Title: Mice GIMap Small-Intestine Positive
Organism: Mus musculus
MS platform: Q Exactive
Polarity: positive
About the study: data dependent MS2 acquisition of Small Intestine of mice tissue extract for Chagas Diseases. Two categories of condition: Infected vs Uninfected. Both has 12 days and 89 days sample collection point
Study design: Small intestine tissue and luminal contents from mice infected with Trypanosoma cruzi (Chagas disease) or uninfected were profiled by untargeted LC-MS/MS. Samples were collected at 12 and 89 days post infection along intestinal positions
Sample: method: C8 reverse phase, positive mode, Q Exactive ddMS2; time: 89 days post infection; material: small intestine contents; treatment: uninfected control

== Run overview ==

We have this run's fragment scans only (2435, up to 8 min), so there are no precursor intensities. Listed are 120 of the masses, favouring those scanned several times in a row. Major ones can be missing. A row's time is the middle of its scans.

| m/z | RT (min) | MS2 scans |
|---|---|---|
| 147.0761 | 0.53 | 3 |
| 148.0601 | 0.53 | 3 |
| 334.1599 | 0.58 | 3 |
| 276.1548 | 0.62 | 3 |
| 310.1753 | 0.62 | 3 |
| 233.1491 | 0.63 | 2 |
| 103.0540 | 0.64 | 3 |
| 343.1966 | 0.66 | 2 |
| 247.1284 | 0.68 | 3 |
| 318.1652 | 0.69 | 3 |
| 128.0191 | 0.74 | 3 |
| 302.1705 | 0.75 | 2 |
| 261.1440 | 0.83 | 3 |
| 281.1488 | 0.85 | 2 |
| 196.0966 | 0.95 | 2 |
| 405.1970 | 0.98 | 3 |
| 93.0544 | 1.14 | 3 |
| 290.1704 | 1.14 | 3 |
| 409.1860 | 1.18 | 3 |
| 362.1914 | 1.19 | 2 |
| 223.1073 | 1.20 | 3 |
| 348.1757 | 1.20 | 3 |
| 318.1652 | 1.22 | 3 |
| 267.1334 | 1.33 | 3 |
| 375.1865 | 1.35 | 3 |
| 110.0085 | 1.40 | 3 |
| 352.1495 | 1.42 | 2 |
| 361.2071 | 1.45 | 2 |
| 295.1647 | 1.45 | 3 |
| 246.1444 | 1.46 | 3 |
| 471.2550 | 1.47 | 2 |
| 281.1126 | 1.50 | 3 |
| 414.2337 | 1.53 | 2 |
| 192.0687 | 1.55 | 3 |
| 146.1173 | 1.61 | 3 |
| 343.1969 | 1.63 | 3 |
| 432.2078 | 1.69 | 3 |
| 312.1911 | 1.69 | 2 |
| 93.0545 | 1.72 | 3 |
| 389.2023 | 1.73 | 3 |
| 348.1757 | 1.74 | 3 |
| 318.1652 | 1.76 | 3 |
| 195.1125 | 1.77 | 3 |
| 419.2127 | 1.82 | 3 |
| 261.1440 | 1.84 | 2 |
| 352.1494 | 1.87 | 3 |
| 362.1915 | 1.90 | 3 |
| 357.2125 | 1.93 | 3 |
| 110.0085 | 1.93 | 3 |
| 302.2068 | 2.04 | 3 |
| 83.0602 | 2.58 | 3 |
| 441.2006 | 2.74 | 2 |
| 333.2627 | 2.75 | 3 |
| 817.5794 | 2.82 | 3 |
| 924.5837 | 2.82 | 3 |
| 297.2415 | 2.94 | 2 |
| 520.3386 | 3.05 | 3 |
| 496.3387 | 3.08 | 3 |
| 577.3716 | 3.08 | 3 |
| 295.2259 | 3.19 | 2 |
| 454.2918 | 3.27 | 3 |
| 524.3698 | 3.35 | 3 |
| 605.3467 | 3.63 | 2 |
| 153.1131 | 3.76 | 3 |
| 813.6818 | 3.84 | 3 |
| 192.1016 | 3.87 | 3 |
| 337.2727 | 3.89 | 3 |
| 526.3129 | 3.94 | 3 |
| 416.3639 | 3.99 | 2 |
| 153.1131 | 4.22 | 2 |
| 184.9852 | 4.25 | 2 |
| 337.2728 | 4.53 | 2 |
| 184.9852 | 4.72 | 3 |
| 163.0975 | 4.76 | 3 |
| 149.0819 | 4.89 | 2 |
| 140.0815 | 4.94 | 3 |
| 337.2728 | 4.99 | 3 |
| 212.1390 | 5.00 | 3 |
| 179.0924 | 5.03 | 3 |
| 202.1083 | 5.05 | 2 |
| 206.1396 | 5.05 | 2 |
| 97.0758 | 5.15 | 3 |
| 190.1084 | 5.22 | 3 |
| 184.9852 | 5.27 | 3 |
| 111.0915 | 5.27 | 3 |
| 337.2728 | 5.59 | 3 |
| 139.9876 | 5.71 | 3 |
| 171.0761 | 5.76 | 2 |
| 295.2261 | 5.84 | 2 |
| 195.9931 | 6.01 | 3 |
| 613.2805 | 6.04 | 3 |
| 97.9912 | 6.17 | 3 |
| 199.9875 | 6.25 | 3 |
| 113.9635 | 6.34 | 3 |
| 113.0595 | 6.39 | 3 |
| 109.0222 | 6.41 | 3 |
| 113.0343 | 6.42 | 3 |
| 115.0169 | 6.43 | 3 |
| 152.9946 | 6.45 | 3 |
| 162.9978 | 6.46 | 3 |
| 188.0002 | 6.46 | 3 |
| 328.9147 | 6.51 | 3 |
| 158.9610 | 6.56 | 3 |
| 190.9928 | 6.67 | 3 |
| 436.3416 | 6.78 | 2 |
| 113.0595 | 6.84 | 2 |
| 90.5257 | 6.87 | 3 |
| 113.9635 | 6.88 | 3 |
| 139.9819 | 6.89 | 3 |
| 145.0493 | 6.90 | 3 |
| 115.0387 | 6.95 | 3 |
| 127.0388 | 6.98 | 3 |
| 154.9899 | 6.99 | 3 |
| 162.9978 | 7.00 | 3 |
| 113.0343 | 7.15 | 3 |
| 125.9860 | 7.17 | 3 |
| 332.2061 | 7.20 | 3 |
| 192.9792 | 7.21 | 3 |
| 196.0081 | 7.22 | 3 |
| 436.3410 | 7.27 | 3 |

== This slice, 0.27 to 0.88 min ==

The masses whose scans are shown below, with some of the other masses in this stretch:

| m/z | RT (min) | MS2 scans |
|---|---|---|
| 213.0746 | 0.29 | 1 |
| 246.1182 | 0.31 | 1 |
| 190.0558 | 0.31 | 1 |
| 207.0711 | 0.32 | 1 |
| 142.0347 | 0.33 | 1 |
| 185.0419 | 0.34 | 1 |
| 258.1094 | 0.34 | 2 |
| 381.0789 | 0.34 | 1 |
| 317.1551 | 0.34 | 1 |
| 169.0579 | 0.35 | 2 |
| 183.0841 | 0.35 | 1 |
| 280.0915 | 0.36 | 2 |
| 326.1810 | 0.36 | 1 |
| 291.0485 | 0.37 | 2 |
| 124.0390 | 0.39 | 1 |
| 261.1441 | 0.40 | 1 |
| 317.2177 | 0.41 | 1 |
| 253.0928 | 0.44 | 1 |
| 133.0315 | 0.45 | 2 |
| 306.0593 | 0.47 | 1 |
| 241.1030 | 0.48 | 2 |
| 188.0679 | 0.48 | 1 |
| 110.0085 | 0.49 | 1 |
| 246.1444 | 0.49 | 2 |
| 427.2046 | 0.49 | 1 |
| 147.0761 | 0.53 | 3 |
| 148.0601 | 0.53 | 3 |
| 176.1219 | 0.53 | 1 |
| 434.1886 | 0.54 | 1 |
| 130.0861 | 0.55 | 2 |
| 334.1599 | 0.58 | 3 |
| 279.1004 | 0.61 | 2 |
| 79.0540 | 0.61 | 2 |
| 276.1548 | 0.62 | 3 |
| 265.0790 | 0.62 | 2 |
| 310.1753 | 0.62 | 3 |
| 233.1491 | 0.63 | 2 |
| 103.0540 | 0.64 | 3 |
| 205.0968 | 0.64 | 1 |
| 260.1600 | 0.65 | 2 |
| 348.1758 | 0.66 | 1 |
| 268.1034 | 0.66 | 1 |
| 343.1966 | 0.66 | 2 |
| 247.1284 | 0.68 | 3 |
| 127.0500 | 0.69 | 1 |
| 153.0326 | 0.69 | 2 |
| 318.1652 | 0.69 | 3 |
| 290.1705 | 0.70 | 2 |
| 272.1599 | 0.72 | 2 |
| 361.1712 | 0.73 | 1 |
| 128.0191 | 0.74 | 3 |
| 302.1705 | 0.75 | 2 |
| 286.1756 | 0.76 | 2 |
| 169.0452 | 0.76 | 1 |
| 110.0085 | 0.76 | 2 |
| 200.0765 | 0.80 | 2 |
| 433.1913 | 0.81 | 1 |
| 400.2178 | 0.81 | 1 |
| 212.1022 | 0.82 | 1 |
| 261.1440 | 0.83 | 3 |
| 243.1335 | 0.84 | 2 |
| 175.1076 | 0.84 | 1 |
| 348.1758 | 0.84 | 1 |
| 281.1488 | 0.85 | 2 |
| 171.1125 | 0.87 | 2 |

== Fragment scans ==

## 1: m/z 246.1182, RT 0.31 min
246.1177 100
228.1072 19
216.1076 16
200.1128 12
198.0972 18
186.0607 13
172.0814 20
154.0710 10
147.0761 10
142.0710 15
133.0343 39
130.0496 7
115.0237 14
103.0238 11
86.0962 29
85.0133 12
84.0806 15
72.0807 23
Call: Neutral losses: H2O to 228.1072, CH2O to 216.1076, CH2O2 to 200.1128. Fragments with one fitting formula: 147.0761 C5H11N2O3+.

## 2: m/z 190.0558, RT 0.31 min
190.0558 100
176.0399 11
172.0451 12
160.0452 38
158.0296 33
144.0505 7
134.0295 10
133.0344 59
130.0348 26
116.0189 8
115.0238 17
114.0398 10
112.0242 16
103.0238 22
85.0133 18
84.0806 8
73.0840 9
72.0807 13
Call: Neutral losses: CH2O to 160.0452, CH4O to 158.0296, C2H4O2 to 130.0348, C2H5NO2 to 115.0238.

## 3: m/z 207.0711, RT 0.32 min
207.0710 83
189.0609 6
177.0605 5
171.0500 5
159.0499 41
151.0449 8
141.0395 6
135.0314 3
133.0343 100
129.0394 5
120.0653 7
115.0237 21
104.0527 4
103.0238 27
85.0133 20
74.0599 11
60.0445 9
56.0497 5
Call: No annotation.

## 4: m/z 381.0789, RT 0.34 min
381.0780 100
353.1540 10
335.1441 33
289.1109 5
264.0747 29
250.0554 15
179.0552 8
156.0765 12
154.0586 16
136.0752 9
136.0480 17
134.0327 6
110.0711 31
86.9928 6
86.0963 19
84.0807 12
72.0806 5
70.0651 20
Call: Fragments with one fitting formula: 156.0765 C6H10N3O2+, 136.0752 C8H10NO+, 110.0711 C5H8N3+, 86.0963 C5H12N+, 84.0807 C5H10N+, 72.0806 C4H10N+, 70.0651 C4H8N+. Often a marker: 136.0752 (tyrosine immonium), 110.0711 (histidine immonium), 86.0963 (leucine or isoleucine immonium); isomers are possible.

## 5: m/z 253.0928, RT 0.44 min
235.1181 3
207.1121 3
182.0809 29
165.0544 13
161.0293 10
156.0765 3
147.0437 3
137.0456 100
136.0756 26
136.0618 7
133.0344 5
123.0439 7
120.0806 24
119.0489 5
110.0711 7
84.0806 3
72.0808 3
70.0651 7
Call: Likely Deoxyinosine, O=c1[nH]cnc2c1ncn2C1CC(O)C(CO)O1 (C10H12N4O4, [M+H]+). (p = 0.74).
Ranked candidates for C10H12N4O4 [M+H]+: Deoxyinosine, O=c1[nH]cnc2c1ncn2C1CC(O)C(CO)O1 (74%); not listed (26%)
Fragment ions: 182.0809 C9H12NO3+ loss of CHN3O; 137.0456 C5H5N4O+ (*n1cnc2c(=O)[nH]cnc21); 136.0756 C8H10NO+; 123.0439 C7H7O2+; 120.0806 C8H10N+; 119.0489 C8H7O+; 110.0711 C5H8N3+; 70.0651 C4H8N+

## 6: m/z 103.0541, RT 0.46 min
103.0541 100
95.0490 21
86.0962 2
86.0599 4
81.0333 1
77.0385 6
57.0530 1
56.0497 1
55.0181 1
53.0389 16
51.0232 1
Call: The ion is C8H7+.

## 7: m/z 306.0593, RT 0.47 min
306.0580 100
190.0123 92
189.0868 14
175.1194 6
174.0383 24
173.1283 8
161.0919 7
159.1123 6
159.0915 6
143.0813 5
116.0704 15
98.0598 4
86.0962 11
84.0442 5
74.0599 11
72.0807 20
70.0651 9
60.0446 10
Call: Likely formula C10H13N5O4 ([M+K]+, ion C10H13KN5O4+). (p = 0.71).
Ranked candidates for C10H13N5O4 [M+K]+: 2'-Deoxyguanosine, N=c1nc(O)c2ncn(C3CC(O)C(CO)O3)c2[nH]1 (12%); not listed (88%)
Fragment ions: 306.0580 C10H13KN5O4+ precursor; 143.0813 C6H11N2O2+; 116.0704 C5H10NO2+; 98.0598 C5H8NO+; 84.0442 C4H6NO+; 74.0599 C3H8NO+; 72.0807 C4H10N+; 70.0651 C4H8N+; 60.0446 C2H6NO+

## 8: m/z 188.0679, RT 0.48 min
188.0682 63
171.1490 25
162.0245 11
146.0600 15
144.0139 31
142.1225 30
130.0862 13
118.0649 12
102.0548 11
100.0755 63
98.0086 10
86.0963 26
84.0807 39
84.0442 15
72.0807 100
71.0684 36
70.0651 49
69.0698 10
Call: Best ion formula, uncertain: C9H11NNaO2+. This ion alone may not settle the call.

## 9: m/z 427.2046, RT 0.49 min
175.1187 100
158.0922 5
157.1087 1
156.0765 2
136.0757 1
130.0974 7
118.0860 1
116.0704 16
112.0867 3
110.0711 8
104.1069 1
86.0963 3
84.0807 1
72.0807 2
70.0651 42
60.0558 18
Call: Fragments with one fitting formula: 158.0922 C6H12N3O2+, 130.0974 C5H12N3O+, 116.0704 C5H10NO2+, 110.0711 C5H8N3+, 70.0651 C4H8N+. Often a marker: 70.0651 (proline immonium); isomers are possible.

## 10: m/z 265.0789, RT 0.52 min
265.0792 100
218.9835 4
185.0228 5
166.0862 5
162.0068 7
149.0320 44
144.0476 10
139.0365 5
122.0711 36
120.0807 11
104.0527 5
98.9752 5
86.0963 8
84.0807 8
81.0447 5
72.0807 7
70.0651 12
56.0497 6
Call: Tentatively Thymidine, Cc1cn(C2CC(O)C(CO)O2)c(=O)[nH]c1=O or a related isomer (C10H14N2O5, [M+Na]+). (p = 0.65). Class: Pyrimidine nucleosides.
Ranked candidates for C10H14N2O5 [M+Na]+: Thymidine, Cc1cn(C2CC(O)C(CO)O2)c(=O)[nH]c1=O (31%); Cc1cn(C2OCC(O)C2CO)c(=O)nc1O (7%); 5-Methyl-3-deoxyuridine, Cc1cn(C2OC(CO)CC2O)c(=O)[nH]c1=O (3%); not listed (59%)
Fragment ions: 265.0792 C10H14N2NaO5+ precursor; 166.0862 C9H12NO2+ loss of CH2NNaO3; 149.0320 C5H6N2NaO2+; 139.0365 C5H8NaO3+; 120.0807 C8H10N+; 86.0963 C5H12N+; 84.0807 C5H10N+; 81.0447 C4H5N2+; 72.0807 C4H10N+; 70.0651 C4H8N+; 56.0497 C3H6N+

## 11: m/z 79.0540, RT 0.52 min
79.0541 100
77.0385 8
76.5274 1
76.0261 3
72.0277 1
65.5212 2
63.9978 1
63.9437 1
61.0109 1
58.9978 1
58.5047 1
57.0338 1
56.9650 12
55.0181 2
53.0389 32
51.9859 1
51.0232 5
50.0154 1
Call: The ion is C6H7+. (p = 1.00).
Ranked candidates for C6H8O [M+H-H2O]+: 2-cyclohexen-1-one, O=C1C=CCCC1 (13%); 2,5-Dimethylfuran, Cc1ccc(C)o1 (3%); not listed (84%)
Fragment ions: 79.0541 C6H7+ precursor; 53.0389 C4H5+ loss of C2H2; 51.0232 C4H3+ loss of C2H4

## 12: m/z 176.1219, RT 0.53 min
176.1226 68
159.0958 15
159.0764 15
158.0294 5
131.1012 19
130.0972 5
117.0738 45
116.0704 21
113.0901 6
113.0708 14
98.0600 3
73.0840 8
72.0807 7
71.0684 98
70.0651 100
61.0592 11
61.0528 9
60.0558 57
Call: The ion is C6H15N4O2+. The selected precursor is its M+1 isotope peak.

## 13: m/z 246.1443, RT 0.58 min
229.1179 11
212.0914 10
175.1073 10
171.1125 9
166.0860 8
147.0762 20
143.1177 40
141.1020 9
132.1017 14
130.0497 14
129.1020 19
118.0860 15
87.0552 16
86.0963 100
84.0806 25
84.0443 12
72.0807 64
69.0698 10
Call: Likely formula C10H19N3O4 ([M+H]+, ion C10H20N3O4+). (p = 0.92).
Fragment ions: 229.1179 C10H17N2O4+ loss of NH3; 175.1073 C7H15N2O3+ loss of C3H5NO; 171.1125 C8H15N2O2+ loss of C2H5NO2; 166.0860 C9H12NO2+; 147.0762 C5H11N2O3+ loss of C5H9NO; 143.1177 C7H15N2O+; 141.1020 C7H13N2O+; 132.1017 C6H14NO2+; 130.0497 C5H8NO3+; 129.1020 C6H13N2O+; 118.0860 C5H12NO2+; 87.0552 C3H7N2O+; 86.0963 C5H12N+; 84.0806 C5H10N+; 84.0443 C4H6NO+; 72.0807 C4H10N+; 69.0698 C5H9+

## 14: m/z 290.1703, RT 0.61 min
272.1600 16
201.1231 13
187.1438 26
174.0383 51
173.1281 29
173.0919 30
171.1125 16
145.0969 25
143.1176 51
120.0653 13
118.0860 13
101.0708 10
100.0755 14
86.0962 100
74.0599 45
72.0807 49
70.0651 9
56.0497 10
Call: Likely formula C12H23N3O5 ([M+H]+, ion C12H24N3O5+). (p = 0.97).
Ranked candidates for C12H23N3O5 [M+H]+: Gly-Thr-Ile, CCC(C)C(NC(=O)C(NC(=O)CN)C(C)O)C(=O)O (8%); Ser-Ala-Ile, CCC(C)C(NC(=O)C(C)NC(=O)C(N)CO)C(=O)O (4%); Gly-Ile-Thr, CCC(C)C(NC(=O)CN)C(=O)NC(C(=O)O)C(C)O (4%); not listed (84%)
Fragment ions: 272.1600 C12H22N3O4+ loss of H2O; 201.1231 C9H17N2O3+ loss of C3H7NO2; 187.1438 C9H19N2O2+; 173.1281 C8H17N2O2+; 173.0919 C7H13N2O3+; 171.1125 C8H15N2O2+; 145.0969 C6H13N2O2+; 143.1176 C7H15N2O+; 120.0653 C4H10NO3+; 118.0860 C5H12NO2+; 101.0708 C4H9N2O+; 100.0755 C5H10NO+; 86.0962 C5H12N+; 74.0599 C3H8NO+; 72.0807 C4H10N+; 70.0651 C4H8N+; 56.0497 C3H6N+

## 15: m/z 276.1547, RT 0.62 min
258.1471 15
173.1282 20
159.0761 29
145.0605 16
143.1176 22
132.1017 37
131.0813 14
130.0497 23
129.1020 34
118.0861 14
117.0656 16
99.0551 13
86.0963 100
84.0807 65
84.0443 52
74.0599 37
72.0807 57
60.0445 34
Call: Likely formula C11H21N3O5 ([M+H]+, ion C11H22N3O5+). (p = 0.98).
Fragment ions: 173.1282 C8H17N2O2+; 159.0761 C6H11N2O3+; 145.0605 C5H9N2O3+; 143.1176 C7H15N2O+; 132.1017 C6H14NO2+; 131.0813 C5H11N2O2+; 130.0497 C5H8NO3+; 129.1020 C6H13N2O+; 118.0861 C5H12NO2+; 117.0656 C4H9N2O2+; 99.0551 C4H7N2O+; 86.0963 C5H12N+; 84.0807 C5H10N+; 84.0443 C4H6NO+; 74.0599 C3H8NO+; 72.0807 C4H10N+; 60.0445 C2H6NO+

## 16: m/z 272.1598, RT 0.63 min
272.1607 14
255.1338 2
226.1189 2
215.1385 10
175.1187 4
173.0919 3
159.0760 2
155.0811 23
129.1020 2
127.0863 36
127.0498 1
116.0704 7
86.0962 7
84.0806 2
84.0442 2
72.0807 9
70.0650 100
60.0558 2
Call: The ion is C12H22N3O4+. (p = 1.00).
Fragment ions: 272.1607 C12H22N3O4+ precursor; 215.1385 C10H19N2O3+ loss of C2H3NO; 155.0811 C7H11N2O2+; 127.0863 C6H11N2O+; 116.0704 C5H10NO2+; 86.0962 C5H12N+; 72.0807 C4H10N+; 70.0650 C4H8N+

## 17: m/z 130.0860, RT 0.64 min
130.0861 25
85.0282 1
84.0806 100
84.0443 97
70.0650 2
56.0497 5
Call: The ion is C6H12NO2+. (p = 1.00).
Fragment ions: 130.0861 C6H12NO2+ precursor; 84.0806 C5H10N+ loss of CH2O2; 84.0443 C4H6NO+ loss of C2H6O; 56.0497 C3H6N+ loss of C3H6O2

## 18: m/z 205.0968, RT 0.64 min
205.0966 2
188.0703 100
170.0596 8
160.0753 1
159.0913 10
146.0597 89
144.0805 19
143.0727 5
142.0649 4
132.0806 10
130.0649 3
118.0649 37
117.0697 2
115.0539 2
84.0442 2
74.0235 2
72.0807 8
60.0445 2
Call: Tryptophan, C11H12N2O2, [M+H]+, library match (level 2). SMILES NC(Cc1c[nH]c2ccccc12)C(=O)O No standard was run, so an isomer is possible.
Fragment ions: 205.0966 C11H13N2O2+ precursor; 188.0703 C11H10NO2+ loss of NH3; 170.0596 C11H8NO+ loss of H2O + NH3; 160.0753 C10H10NO+ loss of CH3NO; 159.0913 C10H11N2+ tryptophan immonium; 146.0597 C9H8NO+ loss of C2H5NO; 144.0805 C10H10N+ loss of CH3NO2; 142.0649 C10H8N+ loss of CH5NO2; 132.0806 C9H10N+ (*Cc1c[nH]c2ccccc12); 130.0649 C9H8N+ indolylmethyl (quinolinium); 118.0649 C8H8N+ (*c1c[nH]c2ccccc12); 117.0697 C9H9+ loss of C2H4N2O2; 115.0539 C9H7+ loss of C2H6N2O2; 74.0235 C2H4NO2+

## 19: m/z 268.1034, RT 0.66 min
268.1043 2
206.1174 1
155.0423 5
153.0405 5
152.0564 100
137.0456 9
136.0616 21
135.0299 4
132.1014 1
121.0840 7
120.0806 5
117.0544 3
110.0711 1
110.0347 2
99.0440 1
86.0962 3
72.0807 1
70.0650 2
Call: Likely formula C10H13N5O4 ([M+H]+, ion C10H14N5O4+). (p = 0.99).
Ranked candidates for C10H13N5O4 [M+H]+: 2'-Deoxyguanosine, N=c1nc(O)c2ncn(C3CC(O)C(CO)O3)c2[nH]1 (21%); O=c1[nH]c(NC2CC(O)C(CO)O2)nc2nc[nH]c12 (4%); not listed (75%)
Fragment ions: 268.1043 C10H14N5O4+ precursor; 153.0405 C5H5N4O2+; 152.0564 C5H6N5O+; 137.0456 C5H5N4O+; 136.0616 C5H6N5+; 135.0299 C5H3N4O+; 120.0806 C8H10N+

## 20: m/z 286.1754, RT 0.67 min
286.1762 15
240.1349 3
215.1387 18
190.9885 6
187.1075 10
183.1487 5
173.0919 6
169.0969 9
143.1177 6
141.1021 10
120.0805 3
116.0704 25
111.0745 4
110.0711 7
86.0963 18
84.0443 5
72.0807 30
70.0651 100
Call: Likely formula C13H23N3O4 ([M+H]+, ion C13H24N3O4+). (p = 0.98).
Fragment ions: 286.1762 C13H24N3O4+ precursor; 215.1387 C10H19N2O3+ loss of C3H5NO; 187.1075 C8H15N2O3+ loss of C5H9NO; 183.1487 C10H19N2O+; 173.0919 C7H13N2O3+; 169.0969 C8H13N2O2+; 143.1177 C7H15N2O+; 141.1021 C7H13N2O+; 116.0704 C5H10NO2+; 110.0711 C5H8N3+; 86.0963 C5H12N+; 84.0443 C4H6NO+; 72.0807 C4H10N+; 70.0651 C4H8N+

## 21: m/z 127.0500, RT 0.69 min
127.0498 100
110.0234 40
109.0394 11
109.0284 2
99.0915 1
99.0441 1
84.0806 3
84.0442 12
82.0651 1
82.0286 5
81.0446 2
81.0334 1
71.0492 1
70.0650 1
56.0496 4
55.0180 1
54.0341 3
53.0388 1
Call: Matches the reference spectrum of Thymine. Formula C5H6N2O2, ion [M+H]+, structure Cc1cnc(O)nc1O.
Fragment ions: 127.0498 C5H7N2O2+ precursor; 110.0234 C5H4NO2+ loss of NH3; 109.0394 C5H5N2O+ loss of H2O; 84.0442 C4H6NO+ loss of HNCO; 82.0286 C4H4NO+ loss of CH3NO; 81.0446 C4H5N2+ loss of CH2O2; 56.0496 C3H6N+ loss of C2HNO2; 54.0341 C3H4N+ loss of C2H3NO2

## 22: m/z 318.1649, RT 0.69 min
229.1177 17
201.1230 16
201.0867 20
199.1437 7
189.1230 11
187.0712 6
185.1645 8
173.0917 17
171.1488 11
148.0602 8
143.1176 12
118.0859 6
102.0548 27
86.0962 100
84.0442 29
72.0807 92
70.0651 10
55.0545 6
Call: Likely formula C13H23N3O6 ([M+H]+, ion C13H24N3O6+). (p = 0.98).
Ranked candidates for C13H23N3O6 [M+H]+: Ala-Val-Glu, CC(N)C(=O)NC(C(=O)NC(CCC(=O)O)C(=O)O)C(C)C (9%); Val-Ala-Glu, CC(NC(=O)C(N)C(C)C)C(=O)NC(CCC(=O)O)C(=O)O (7%); Gly-Ile-Glu, CCC(C)C(NC(=O)CN)C(=O)NC(CCC(=O)O)C(=O)O (3%); not listed (81%)
Fragment ions: 229.1177 C10H17N2O4+ loss of C3H7NO2; 201.1230 C9H17N2O3+; 201.0867 C8H13N2O4+; 199.1437 C10H19N2O2+; 189.1230 C8H17N2O3+; 187.0712 C7H11N2O4+; 185.1645 C10H21N2O+; 173.0917 C7H13N2O3+; 171.1488 C9H19N2O+; 148.0602 C5H10NO4+; 143.1176 C7H15N2O+; 118.0859 C5H12NO2+; 102.0548 C4H8NO2+; 86.0962 C5H12N+; 84.0442 C4H6NO+; 72.0807 C4H10N+; 70.0651 C4H8N+; 55.0545 C4H7+

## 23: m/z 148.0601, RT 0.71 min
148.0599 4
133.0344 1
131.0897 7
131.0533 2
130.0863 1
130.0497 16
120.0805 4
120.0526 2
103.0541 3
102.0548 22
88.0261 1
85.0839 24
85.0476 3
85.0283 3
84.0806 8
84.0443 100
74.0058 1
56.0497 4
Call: Formula C5H9NO4, ion [M+H]+. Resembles glutamic acid (NC(CCC(=O)O)C(=O)O) but not peak for peak; possibly an isomer.
Fragment ions: 148.0599 C5H10NO4+ precursor; 130.0497 C5H8NO3+ loss of H2O; 102.0548 C4H8NO2+ loss of CH2O2; 85.0283 C4H5O2+ loss of CH5NO2; 84.0443 C4H6NO+ loss of CH2O2 + H2O; 56.0497 C3H6N+ loss of C2H4O4

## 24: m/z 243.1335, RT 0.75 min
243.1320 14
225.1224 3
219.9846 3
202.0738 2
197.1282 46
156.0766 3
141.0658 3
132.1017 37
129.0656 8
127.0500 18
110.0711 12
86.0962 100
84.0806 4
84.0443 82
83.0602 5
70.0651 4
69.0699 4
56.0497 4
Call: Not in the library, but it fragments like Pyroglutamylvaline (CC(C)C(NC(=O)C1CCC(=O)N1)C(=O)O) offset by +14.0157 = +CH2. So [M+H]+ of C11H18N2O4. The link is tentative.
Fragment ions: 243.1320 C11H19N2O4+ precursor; 225.1224 C11H17N2O3+ loss of H2O; 197.1282 C10H17N2O2+ loss of CH2O2; 132.1017 C6H14NO2+; 129.0656 C5H9N2O2+; 86.0962 C5H12N+; 84.0806 C5H10N+; 84.0443 C4H6NO+; 70.0651 C4H8N+; 69.0699 C5H9+; 56.0497 C3H6N+

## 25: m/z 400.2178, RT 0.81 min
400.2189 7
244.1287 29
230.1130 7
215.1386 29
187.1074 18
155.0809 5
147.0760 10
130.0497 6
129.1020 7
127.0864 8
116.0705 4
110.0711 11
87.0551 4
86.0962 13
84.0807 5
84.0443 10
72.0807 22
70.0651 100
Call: Likely formula C17H29N5O6 ([M+H]+, ion C17H30N5O6+). (p = 0.98).
Fragment ions: 400.2189 C17H30N5O6+ precursor; 244.1287 C10H18N3O4+; 230.1130 C9H16N3O4+; 215.1386 C10H19N2O3+; 187.1074 C8H15N2O3+; 155.0809 C7H11N2O2+; 147.0760 C5H11N2O3+; 130.0497 C5H8NO3+; 129.1020 C6H13N2O+; 127.0864 C6H11N2O+; 116.0705 C5H10NO2+; 110.0711 C5H8N3+; 87.0551 C3H7N2O+; 86.0962 C5H12N+; 84.0807 C5H10N+; 84.0443 C4H6NO+; 72.0807 C4H10N+; 70.0651 C4H8N+

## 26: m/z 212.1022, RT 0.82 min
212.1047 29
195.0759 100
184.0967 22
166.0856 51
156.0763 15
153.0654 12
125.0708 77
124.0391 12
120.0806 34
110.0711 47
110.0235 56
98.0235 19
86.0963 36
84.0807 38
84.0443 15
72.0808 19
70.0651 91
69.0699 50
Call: The ion is C9H14N3O3+. (p = 0.98).
Fragment ions: 212.1047 C9H14N3O3+ precursor; 195.0759 C9H11N2O3+ loss of NH3; 156.0763 C6H10N3O2+ loss of C3H4O; 153.0654 C7H9N2O2+ loss of C2H5NO; 125.0708 C6H9N2O+ loss of C3H5NO2; 124.0391 C6H6NO2+ loss of C3H8N2O; 120.0806 C8H10N+ loss of CH4N2O3; 110.0711 C5H8N3+; 110.0235 C5H4NO2+; 98.0235 C4H4NO2+; 86.0963 C5H12N+; 84.0807 C5H10N+; 84.0443 C4H6NO+; 72.0808 C4H10N+; 70.0651 C4H8N+; 69.0699 C5H9+

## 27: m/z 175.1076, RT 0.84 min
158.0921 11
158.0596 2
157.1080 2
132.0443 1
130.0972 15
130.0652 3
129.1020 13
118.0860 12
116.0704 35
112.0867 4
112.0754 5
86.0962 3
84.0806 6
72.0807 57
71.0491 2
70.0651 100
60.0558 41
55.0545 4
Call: Likely formula C7H14N2O3 ([M+H]+, ion C7H15N2O3+). (p = 0.98). Class: Carboxylic acids and derivatives.
Ranked candidates for C7H14N2O3 [M+H]+: Gly-Val, CC(C)C(NC(=O)CN)C(=O)O (50%); not listed (50%)
Fragment ions: 129.1020 C6H13N2O+ loss of CH2O2; 118.0860 C5H12NO2+ loss of C2H3NO; 116.0704 C5H10NO2+ loss of C2H5NO; 112.0754 C6H10NO+ loss of CH5NO2; 84.0806 C5H10N+ loss of C2H5NO3; 72.0807 C4H10N+; 70.0651 C4H8N+

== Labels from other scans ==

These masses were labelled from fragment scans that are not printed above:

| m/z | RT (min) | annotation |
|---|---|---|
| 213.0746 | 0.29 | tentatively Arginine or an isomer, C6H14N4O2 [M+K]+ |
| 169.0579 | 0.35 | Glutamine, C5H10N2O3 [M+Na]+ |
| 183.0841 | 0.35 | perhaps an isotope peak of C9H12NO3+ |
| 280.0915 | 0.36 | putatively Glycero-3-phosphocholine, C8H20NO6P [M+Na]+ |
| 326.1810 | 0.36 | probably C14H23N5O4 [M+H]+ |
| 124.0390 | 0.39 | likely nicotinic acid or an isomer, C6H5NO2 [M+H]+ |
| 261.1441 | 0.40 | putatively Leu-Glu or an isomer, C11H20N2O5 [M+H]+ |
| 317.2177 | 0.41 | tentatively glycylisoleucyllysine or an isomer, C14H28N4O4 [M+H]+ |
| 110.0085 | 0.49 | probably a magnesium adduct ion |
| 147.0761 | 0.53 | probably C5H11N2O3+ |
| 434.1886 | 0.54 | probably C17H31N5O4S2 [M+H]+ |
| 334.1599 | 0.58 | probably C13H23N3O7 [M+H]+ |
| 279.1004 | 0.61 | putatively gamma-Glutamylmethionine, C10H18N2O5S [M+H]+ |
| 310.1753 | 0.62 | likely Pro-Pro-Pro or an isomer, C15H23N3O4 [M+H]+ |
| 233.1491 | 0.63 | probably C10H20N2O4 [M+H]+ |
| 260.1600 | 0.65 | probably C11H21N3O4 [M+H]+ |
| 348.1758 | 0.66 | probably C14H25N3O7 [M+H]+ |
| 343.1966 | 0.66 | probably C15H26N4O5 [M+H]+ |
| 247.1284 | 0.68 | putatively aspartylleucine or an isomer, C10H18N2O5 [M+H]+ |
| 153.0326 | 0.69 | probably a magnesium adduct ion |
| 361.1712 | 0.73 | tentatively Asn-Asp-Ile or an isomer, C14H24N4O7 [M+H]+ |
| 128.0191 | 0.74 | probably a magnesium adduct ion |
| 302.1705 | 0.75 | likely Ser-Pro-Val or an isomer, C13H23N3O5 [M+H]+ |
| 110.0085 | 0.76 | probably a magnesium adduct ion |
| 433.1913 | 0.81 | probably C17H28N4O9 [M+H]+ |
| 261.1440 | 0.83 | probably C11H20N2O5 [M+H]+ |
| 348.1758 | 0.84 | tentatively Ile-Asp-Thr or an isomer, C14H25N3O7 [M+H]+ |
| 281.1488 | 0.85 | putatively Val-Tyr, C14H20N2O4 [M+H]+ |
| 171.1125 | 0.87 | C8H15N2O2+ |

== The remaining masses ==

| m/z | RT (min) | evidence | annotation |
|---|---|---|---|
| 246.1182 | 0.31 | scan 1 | no label |
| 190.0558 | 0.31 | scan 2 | no label |
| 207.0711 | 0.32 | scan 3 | no label |
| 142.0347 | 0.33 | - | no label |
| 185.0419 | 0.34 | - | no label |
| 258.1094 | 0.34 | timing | probably [M+H]+ of the molecule that gives 280.0915 (putatively Glycero-3-phosphocholine) |
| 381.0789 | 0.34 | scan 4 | no label |
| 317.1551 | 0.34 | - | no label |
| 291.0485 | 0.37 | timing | probably [M+K]+ of the molecule that gives 253.0928 (likely Deoxyinosine) |
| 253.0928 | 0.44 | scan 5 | likely Deoxyinosine, C10H12N4O4 [M+H]+ |
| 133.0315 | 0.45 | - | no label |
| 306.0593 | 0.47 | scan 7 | probably C10H13N5O4 [M+K]+ |
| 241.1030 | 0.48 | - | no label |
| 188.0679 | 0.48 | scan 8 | tentatively C9H11NNaO2+ |
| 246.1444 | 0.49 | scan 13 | probably C10H19N3O4 [M+H]+ |
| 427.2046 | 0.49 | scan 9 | no label |
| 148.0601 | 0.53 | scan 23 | tentatively glutamic acid or an isomer, C5H9NO4 [M+H]+ |
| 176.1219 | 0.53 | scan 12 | perhaps an isotope peak of C6H15N4O2+ |
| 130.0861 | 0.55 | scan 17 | C6H12NO2+ |
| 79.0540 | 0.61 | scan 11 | C6H7+ |
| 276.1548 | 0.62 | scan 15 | probably C11H21N3O5 [M+H]+ |
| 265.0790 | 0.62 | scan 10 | tentatively Thymidine or an isomer, C10H14N2O5 [M+Na]+ |
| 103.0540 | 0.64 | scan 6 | probably C8H7+ |
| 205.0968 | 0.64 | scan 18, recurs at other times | putatively Tryptophan, C11H12N2O2 [M+H]+ (perhaps background, or a peak's tail) |
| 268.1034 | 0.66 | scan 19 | probably C10H13N5O4 [M+H]+ |
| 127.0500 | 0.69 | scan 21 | putatively Thymine, C5H6N2O2 [M+H]+ |
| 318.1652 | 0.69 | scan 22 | probably C13H23N3O6 [M+H]+ |
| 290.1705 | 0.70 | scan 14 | probably C12H23N3O5 [M+H]+ |
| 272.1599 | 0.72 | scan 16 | C12H22N3O4+ |
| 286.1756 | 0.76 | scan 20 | probably C13H23N3O4 [M+H]+ |
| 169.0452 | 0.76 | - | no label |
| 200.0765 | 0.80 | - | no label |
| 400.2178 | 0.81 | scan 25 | probably C17H29N5O6 [M+H]+ |
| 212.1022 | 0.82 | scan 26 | C9H14N3O3+ |
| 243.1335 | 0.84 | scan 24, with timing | probably [M+H-H2O]+ of the molecule that gives 261.1440 (C11H20N2O5) |
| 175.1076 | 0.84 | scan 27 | probably C7H14N2O3 [M+H]+ |

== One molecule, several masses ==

- At 0.36 min, 2 masses probably come from one molecule, putatively Glycero-3-phosphocholine (C8H20NO6P): 280.0915 [M+Na]+ and 258.1094 [M+H]+.
- At 0.44 min, 2 masses probably come from one molecule, likely Deoxyinosine (C10H12N4O4): 253.0928 [M+H]+ and 291.0485 [M+K]+.
- At 0.83 min, 2 masses probably come from one molecule, C11H20N2O5: 261.1440 [M+H]+ and 243.1335 [M+H-H2O]+.